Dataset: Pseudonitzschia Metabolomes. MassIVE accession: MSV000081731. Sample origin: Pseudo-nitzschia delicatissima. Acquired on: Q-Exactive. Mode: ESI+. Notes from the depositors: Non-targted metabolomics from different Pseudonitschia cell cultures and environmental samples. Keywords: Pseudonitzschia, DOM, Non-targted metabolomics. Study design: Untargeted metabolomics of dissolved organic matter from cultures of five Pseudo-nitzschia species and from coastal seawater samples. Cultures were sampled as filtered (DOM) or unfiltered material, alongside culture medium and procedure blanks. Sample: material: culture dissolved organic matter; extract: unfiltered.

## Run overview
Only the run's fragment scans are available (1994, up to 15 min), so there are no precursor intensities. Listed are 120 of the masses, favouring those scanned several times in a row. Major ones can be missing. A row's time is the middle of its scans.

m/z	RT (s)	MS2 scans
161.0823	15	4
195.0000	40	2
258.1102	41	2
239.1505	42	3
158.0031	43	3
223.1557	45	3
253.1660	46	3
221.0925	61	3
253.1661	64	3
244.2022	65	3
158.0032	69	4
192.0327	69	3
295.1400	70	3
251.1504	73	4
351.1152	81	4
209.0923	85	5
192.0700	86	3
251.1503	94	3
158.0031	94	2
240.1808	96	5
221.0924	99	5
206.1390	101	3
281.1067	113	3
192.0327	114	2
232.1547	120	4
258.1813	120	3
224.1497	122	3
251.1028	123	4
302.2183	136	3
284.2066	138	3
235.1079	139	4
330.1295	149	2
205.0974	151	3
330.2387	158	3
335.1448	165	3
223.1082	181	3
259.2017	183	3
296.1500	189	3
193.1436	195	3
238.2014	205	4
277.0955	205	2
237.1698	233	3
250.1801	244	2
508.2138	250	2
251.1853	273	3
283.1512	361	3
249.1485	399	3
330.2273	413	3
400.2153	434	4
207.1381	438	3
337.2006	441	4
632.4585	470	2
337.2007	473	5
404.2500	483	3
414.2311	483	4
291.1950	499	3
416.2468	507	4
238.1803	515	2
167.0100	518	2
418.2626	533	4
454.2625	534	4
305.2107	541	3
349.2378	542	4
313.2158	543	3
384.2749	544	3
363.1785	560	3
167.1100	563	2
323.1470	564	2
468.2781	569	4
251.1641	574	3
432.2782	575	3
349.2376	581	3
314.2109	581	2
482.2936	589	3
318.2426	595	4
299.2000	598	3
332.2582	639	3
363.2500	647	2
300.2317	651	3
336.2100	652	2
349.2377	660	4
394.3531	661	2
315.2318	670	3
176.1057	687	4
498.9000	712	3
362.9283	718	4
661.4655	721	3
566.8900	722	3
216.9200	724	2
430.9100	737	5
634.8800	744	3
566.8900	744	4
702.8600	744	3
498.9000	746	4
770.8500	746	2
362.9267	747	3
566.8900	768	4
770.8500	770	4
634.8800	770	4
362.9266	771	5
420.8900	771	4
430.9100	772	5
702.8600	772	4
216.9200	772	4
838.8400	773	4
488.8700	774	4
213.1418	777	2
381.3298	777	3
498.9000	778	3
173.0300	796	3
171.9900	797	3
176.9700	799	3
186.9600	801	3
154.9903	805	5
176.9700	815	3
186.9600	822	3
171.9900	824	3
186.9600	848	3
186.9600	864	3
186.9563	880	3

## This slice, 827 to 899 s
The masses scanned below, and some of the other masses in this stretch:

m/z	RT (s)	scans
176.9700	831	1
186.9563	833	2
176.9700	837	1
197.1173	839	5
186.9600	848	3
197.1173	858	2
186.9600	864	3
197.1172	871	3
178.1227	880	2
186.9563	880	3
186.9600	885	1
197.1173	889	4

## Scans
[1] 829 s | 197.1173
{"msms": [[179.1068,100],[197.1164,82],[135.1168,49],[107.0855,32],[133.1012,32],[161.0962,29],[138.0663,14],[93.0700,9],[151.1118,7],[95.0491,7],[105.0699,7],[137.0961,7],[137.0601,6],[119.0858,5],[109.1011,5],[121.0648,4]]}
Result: [M+H]+, C11H16O3, CC1(C)CC(O)CC2(C)OC(=O)C=C12, Loliolide [level 2]. Belongs to Organoheterocyclic compounds / Benzofurans.
Peaks:
- m/z 93.0700 C7H9+
- m/z 95.0491 C6H7O+
- m/z 105.0699 C8H9+
- m/z 107.0855 C8H11+
- m/z 109.1011 C8H13+
- m/z 119.0858 C9H11+
- m/z 121.0648 C8H9O+
- m/z 133.1012 C10H13+
- m/z 135.1168 C10H15+
- m/z 137.0601 C8H9O2+
- m/z 137.0961 C9H13O+
- m/z 151.1118 C10H15O+
- m/z 161.0962 C11H13O+
- m/z 179.1068 C11H15O2+
- m/z 197.1164 C11H17O3+ precursor

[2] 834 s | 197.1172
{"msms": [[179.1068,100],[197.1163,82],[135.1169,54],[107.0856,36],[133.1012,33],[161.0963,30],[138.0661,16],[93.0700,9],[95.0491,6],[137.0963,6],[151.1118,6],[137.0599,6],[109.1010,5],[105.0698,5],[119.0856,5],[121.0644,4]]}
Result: Loliolide, C11H16O3, [M+H]+, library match (level 2). SMILES C1(O)CC(C)(C)C2=CC(=O)OC2(C)C1. (Organoheterocyclic compounds / Benzofurans).
Peaks:
- m/z 93.0700 C7H9+
- m/z 95.0491 C6H7O+
- m/z 105.0698 C8H9+
- m/z 107.0856 C8H11+
- m/z 109.1010 C8H13+
- m/z 119.0856 C9H11+
- m/z 121.0644 C8H9O+
- m/z 133.1012 C10H13+
- m/z 135.1169 C10H15+
- m/z 137.0599 C8H9O2+
- m/z 137.0963 C9H13O+
- m/z 151.1118 C10H15O+
- m/z 161.0963 C11H13O+
- m/z 179.1068 C11H15O2+
- m/z 197.1163 C11H17O3+ precursor

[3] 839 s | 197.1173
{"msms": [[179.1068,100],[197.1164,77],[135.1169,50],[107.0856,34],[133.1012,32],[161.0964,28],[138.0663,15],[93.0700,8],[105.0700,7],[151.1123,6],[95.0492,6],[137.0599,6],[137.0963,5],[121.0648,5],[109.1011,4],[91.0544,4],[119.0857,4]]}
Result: [M+H]+ of Loliolide (C11H16O3); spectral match. CC1(C)CC(O)CC2(C)OC(=O)C=C12. Compound class: Organoheterocyclic compounds > Benzofurans.
Peaks:
- m/z 91.0544 C7H7+
- m/z 93.0700 C7H9+
- m/z 95.0492 C6H7O+
- m/z 105.0700 C8H9+
- m/z 107.0856 C8H11+
- m/z 109.1011 C8H13+
- m/z 119.0857 C9H11+
- m/z 121.0648 C8H9O+
- m/z 133.1012 C10H13+
- m/z 135.1169 C10H15+
- m/z 137.0599 C8H9O2+
- m/z 137.0963 C9H13O+
- m/z 151.1123 C10H15O+
- m/z 161.0964 C11H13O+
- m/z 179.1068 C11H15O2+
- m/z 197.1164 C11H17O3+ precursor

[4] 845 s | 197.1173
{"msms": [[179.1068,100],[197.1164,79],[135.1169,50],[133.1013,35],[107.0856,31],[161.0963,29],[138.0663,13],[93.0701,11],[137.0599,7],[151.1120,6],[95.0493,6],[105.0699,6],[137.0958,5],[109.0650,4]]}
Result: Neutral formula C11H16O3 ([M+H]+); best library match Loliolide, SMILES OC1CC(C)(C)C2=CC(=O)OC2(C)C1. Stereochemistry is not determined.
Peaks:
- m/z 93.0701 C7H9+
- m/z 95.0493 C6H7O+
- m/z 105.0699 C8H9+
- m/z 107.0856 C8H11+
- m/z 109.0650 C7H9O+
- m/z 133.1013 C10H13+
- m/z 135.1169 C10H15+
- m/z 137.0599 C8H9O2+
- m/z 137.0958 C9H13O+
- m/z 151.1120 C10H15O+
- m/z 161.0963 C11H13O+
- m/z 179.1068 C11H15O2+
- m/z 197.1164 C11H17O3+ precursor

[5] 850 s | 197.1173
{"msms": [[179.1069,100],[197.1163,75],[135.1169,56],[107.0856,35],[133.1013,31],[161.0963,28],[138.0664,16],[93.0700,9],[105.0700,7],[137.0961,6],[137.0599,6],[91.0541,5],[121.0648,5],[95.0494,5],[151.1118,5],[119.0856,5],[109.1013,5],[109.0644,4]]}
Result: [M+H]+, C11H16O3, CC1(C)CC(O)CC2(C)OC(=O)C=C12, Loliolide [level 2]. Class: Organoheterocyclic compounds > Benzofurans.
Peaks:
- m/z 91.0541 C7H7+
- m/z 93.0700 C7H9+
- m/z 95.0494 C6H7O+
- m/z 105.0700 C8H9+
- m/z 107.0856 C8H11+
- m/z 109.0644 C7H9O+
- m/z 109.1013 C8H13+
- m/z 119.0856 C9H11+
- m/z 121.0648 C8H9O+
- m/z 133.1013 C10H13+
- m/z 135.1169 C10H15+
- m/z 137.0599 C8H9O2+
- m/z 137.0961 C9H13O+
- m/z 151.1118 C10H15O+
- m/z 161.0963 C11H13O+
- m/z 179.1069 C11H15O2+
- m/z 197.1163 C11H17O3+ precursor

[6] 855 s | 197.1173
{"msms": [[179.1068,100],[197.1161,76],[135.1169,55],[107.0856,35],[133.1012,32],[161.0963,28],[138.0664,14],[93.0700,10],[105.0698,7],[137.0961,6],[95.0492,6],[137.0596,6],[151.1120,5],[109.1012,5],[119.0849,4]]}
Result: Level 2: Loliolide | C11H16O3 | [M+H]+ | CC1(C)CC(O)CC2(C)OC(=O)C=C12 No standard was run, so an isomer is possible.
Peaks:
- m/z 93.0700 C7H9+
- m/z 95.0492 C6H7O+
- m/z 105.0698 C8H9+
- m/z 107.0856 C8H11+
- m/z 109.1012 C8H13+
- m/z 119.0849 C9H11+
- m/z 133.1012 C10H13+
- m/z 135.1169 C10H15+
- m/z 137.0596 C8H9O2+
- m/z 137.0961 C9H13O+
- m/z 151.1120 C10H15O+
- m/z 161.0963 C11H13O+
- m/z 179.1068 C11H15O2+
- m/z 197.1161 C11H17O3+ precursor

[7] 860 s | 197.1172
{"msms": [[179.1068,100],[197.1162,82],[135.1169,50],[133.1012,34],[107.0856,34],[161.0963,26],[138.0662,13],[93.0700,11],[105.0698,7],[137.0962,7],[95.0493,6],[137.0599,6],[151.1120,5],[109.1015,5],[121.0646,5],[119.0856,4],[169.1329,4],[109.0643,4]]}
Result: C11H16O3, seen as [M+H]+. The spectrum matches Loliolide, CC1(C)CC(O)CC2(C)OC(=O)C=C12 (MSI level 2). A positional isomer or stereoisomer could give the same spectrum.
Peaks:
- m/z 93.0700 C7H9+
- m/z 95.0493 C6H7O+
- m/z 105.0698 C8H9+
- m/z 107.0856 C8H11+
- m/z 109.0643 C7H9O+
- m/z 109.1015 C8H13+
- m/z 119.0856 C9H11+
- m/z 121.0646 C8H9O+
- m/z 133.1012 C10H13+
- m/z 135.1169 C10H15+
- m/z 137.0599 C8H9O2+
- m/z 137.0962 C9H13O+
- m/z 151.1120 C10H15O+
- m/z 161.0963 C11H13O+
- m/z 179.1068 C11H15O2+
- m/z 197.1162 C11H17O3+ precursor

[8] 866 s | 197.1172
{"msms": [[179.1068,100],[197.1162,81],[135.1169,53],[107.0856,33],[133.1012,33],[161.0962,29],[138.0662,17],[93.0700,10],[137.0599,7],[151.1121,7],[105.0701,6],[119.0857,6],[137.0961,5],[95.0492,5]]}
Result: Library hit: Loliolide; C11H16O3; [M+H]+; CC12CC(O)CC(C)(C)C1=CC(=O)O2. Compound class: Organoheterocyclic compounds > Benzofurans.
Peaks:
- m/z 93.0700 C7H9+
- m/z 95.0492 C6H7O+
- m/z 105.0701 C8H9+
- m/z 107.0856 C8H11+
- m/z 119.0857 C9H11+
- m/z 133.1012 C10H13+
- m/z 135.1169 C10H15+
- m/z 137.0599 C8H9O2+
- m/z 137.0961 C9H13O+
- m/z 151.1121 C10H15O+
- m/z 161.0962 C11H13O+
- m/z 179.1068 C11H15O2+
- m/z 197.1162 C11H17O3+ precursor

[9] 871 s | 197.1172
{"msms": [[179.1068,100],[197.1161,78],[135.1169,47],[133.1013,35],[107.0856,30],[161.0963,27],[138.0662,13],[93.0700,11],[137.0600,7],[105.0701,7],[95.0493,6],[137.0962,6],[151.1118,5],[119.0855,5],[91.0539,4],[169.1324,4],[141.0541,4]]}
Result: Putatively Loliolide (C11H16O3, [M+H]+): CC1(C)CC(O)CC2(C)OC(=O)C=C12. (Organoheterocyclic compounds > Benzofurans).
Peaks:
- m/z 91.0539 C7H7+
- m/z 93.0700 C7H9+
- m/z 95.0493 C6H7O+
- m/z 105.0701 C8H9+
- m/z 107.0856 C8H11+
- m/z 119.0855 C9H11+
- m/z 133.1013 C10H13+
- m/z 135.1169 C10H15+
- m/z 137.0600 C8H9O2+
- m/z 137.0962 C9H13O+
- m/z 151.1118 C10H15O+
- m/z 161.0963 C11H13O+
- m/z 179.1068 C11H15O2+
- m/z 197.1161 C11H17O3+ precursor

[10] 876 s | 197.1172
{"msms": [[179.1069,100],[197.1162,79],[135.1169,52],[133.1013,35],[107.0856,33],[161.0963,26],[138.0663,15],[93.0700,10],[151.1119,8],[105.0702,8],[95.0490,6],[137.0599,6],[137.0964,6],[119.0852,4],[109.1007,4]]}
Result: Loliolide, C11H16O3, [M+H]+, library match (level 2). SMILES CC1(C)CC(O)CC2(C)OC(=O)C=C12.
Peaks:
- m/z 93.0700 C7H9+
- m/z 95.0490 C6H7O+
- m/z 105.0702 C8H9+
- m/z 107.0856 C8H11+
- m/z 109.1007 C8H13+
- m/z 119.0852 C9H11+
- m/z 133.1013 C10H13+
- m/z 135.1169 C10H15+
- m/z 137.0599 C8H9O2+
- m/z 137.0964 C9H13O+
- m/z 151.1119 C10H15O+
- m/z 161.0963 C11H13O+
- m/z 179.1069 C11H15O2+
- m/z 197.1162 C11H17O3+ precursor

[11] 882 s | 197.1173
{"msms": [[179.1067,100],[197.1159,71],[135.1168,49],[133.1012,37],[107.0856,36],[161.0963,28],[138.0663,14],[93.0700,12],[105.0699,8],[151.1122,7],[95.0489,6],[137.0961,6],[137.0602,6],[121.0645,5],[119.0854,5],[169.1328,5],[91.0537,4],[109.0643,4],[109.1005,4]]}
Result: Neutral formula C11H16O3 ([M+H]+); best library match Loliolide, SMILES CC1(C)CC(O)CC2(C)OC(=O)C=C12. A positional isomer or stereoisomer could give the same spectrum. Class: Organoheterocyclic compounds / Benzofurans.
Peaks:
- m/z 91.0537 C7H7+
- m/z 93.0700 C7H9+
- m/z 95.0489 C6H7O+
- m/z 105.0699 C8H9+
- m/z 107.0856 C8H11+
- m/z 109.0643 C7H9O+
- m/z 109.1005 C8H13+
- m/z 119.0854 C9H11+
- m/z 121.0645 C8H9O+
- m/z 133.1012 C10H13+
- m/z 135.1168 C10H15+
- m/z 137.0602 C8H9O2+
- m/z 137.0961 C9H13O+
- m/z 151.1122 C10H15O+
- m/z 161.0963 C11H13O+
- m/z 179.1067 C11H15O2+
- m/z 197.1159 C11H17O3+ precursor

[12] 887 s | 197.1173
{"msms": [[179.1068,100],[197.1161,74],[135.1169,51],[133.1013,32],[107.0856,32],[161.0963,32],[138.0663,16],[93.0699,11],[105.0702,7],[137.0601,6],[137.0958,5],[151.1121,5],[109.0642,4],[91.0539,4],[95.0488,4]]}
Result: C11H16O3, seen as [M+H]+. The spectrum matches Loliolide, CC1(C)CC(O)CC2(C)OC(=O)C=C12 (MSI level 2). Compound class: Organoheterocyclic compounds > Benzofurans.
Peaks:
- m/z 91.0539 C7H7+
- m/z 93.0699 C7H9+
- m/z 95.0488 C6H7O+
- m/z 105.0702 C8H9+
- m/z 107.0856 C8H11+
- m/z 109.0642 C7H9O+
- m/z 133.1013 C10H13+
- m/z 135.1169 C10H15+
- m/z 137.0601 C8H9O2+
- m/z 137.0958 C9H13O+
- m/z 151.1121 C10H15O+
- m/z 161.0963 C11H13O+
- m/z 179.1068 C11H15O2+
- m/z 197.1161 C11H17O3+ precursor

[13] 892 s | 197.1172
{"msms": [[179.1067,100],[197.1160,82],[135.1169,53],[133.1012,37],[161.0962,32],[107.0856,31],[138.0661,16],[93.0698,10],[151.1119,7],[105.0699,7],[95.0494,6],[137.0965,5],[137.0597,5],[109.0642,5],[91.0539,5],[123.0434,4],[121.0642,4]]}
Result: Putatively Loliolide (C11H16O3, [M+H]+): O=C1C=C2C(C)(C)CC(O)CC2(C)O1. Belongs to Organoheterocyclic compounds / Benzofurans.
Peaks:
- m/z 91.0539 C7H7+
- m/z 93.0698 C7H9+
- m/z 95.0494 C6H7O+
- m/z 105.0699 C8H9+
- m/z 107.0856 C8H11+
- m/z 109.0642 C7H9O+
- m/z 121.0642 C8H9O+
- m/z 123.0434 C7H7O2+
- m/z 133.1012 C10H13+
- m/z 135.1169 C10H15+
- m/z 137.0597 C8H9O2+
- m/z 137.0965 C9H13O+
- m/z 151.1119 C10H15O+
- m/z 161.0962 C11H13O+
- m/z 179.1067 C11H15O2+
- m/z 197.1160 C11H17O3+ precursor

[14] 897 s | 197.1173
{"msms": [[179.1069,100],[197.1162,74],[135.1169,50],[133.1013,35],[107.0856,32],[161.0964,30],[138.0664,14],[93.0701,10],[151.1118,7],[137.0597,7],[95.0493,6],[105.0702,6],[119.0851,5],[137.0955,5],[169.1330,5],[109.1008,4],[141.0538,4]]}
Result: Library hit: Loliolide; C11H16O3; [M+H]+; CC1(C)CC(O)CC2(C)OC(=O)C=C12. Class: Organoheterocyclic compounds > Benzofurans.
Peaks:
- m/z 93.0701 C7H9+
- m/z 95.0493 C6H7O+
- m/z 105.0702 C8H9+
- m/z 107.0856 C8H11+
- m/z 109.1008 C8H13+
- m/z 119.0851 C9H11+
- m/z 133.1013 C10H13+
- m/z 135.1169 C10H15+
- m/z 137.0597 C8H9O2+
- m/z 137.0955 C9H13O+
- m/z 151.1118 C10H15O+
- m/z 161.0964 C11H13O+
- m/z 179.1069 C11H15O2+
- m/z 197.1162 C11H17O3+ precursor

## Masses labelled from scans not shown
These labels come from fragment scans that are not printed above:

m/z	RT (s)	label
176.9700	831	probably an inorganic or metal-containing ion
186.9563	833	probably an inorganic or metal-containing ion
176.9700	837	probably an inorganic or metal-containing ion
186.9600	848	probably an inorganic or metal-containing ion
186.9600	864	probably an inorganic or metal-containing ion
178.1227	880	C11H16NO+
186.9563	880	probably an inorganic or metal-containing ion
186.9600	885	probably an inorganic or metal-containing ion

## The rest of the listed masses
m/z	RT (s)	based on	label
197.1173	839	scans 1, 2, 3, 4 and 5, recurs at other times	putatively Loliolide, C11H16O3 [M+H]+ (perhaps background, or a peak's tail)
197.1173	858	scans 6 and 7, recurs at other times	putatively Loliolide, C11H16O3 [M+H]+ (perhaps background, or a peak's tail)
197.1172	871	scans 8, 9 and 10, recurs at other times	putatively Loliolide, C11H16O3 [M+H]+ (perhaps background, or a peak's tail)
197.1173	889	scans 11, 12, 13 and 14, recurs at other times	putatively Loliolide, C11H16O3 [M+H]+ (perhaps background, or a peak's tail)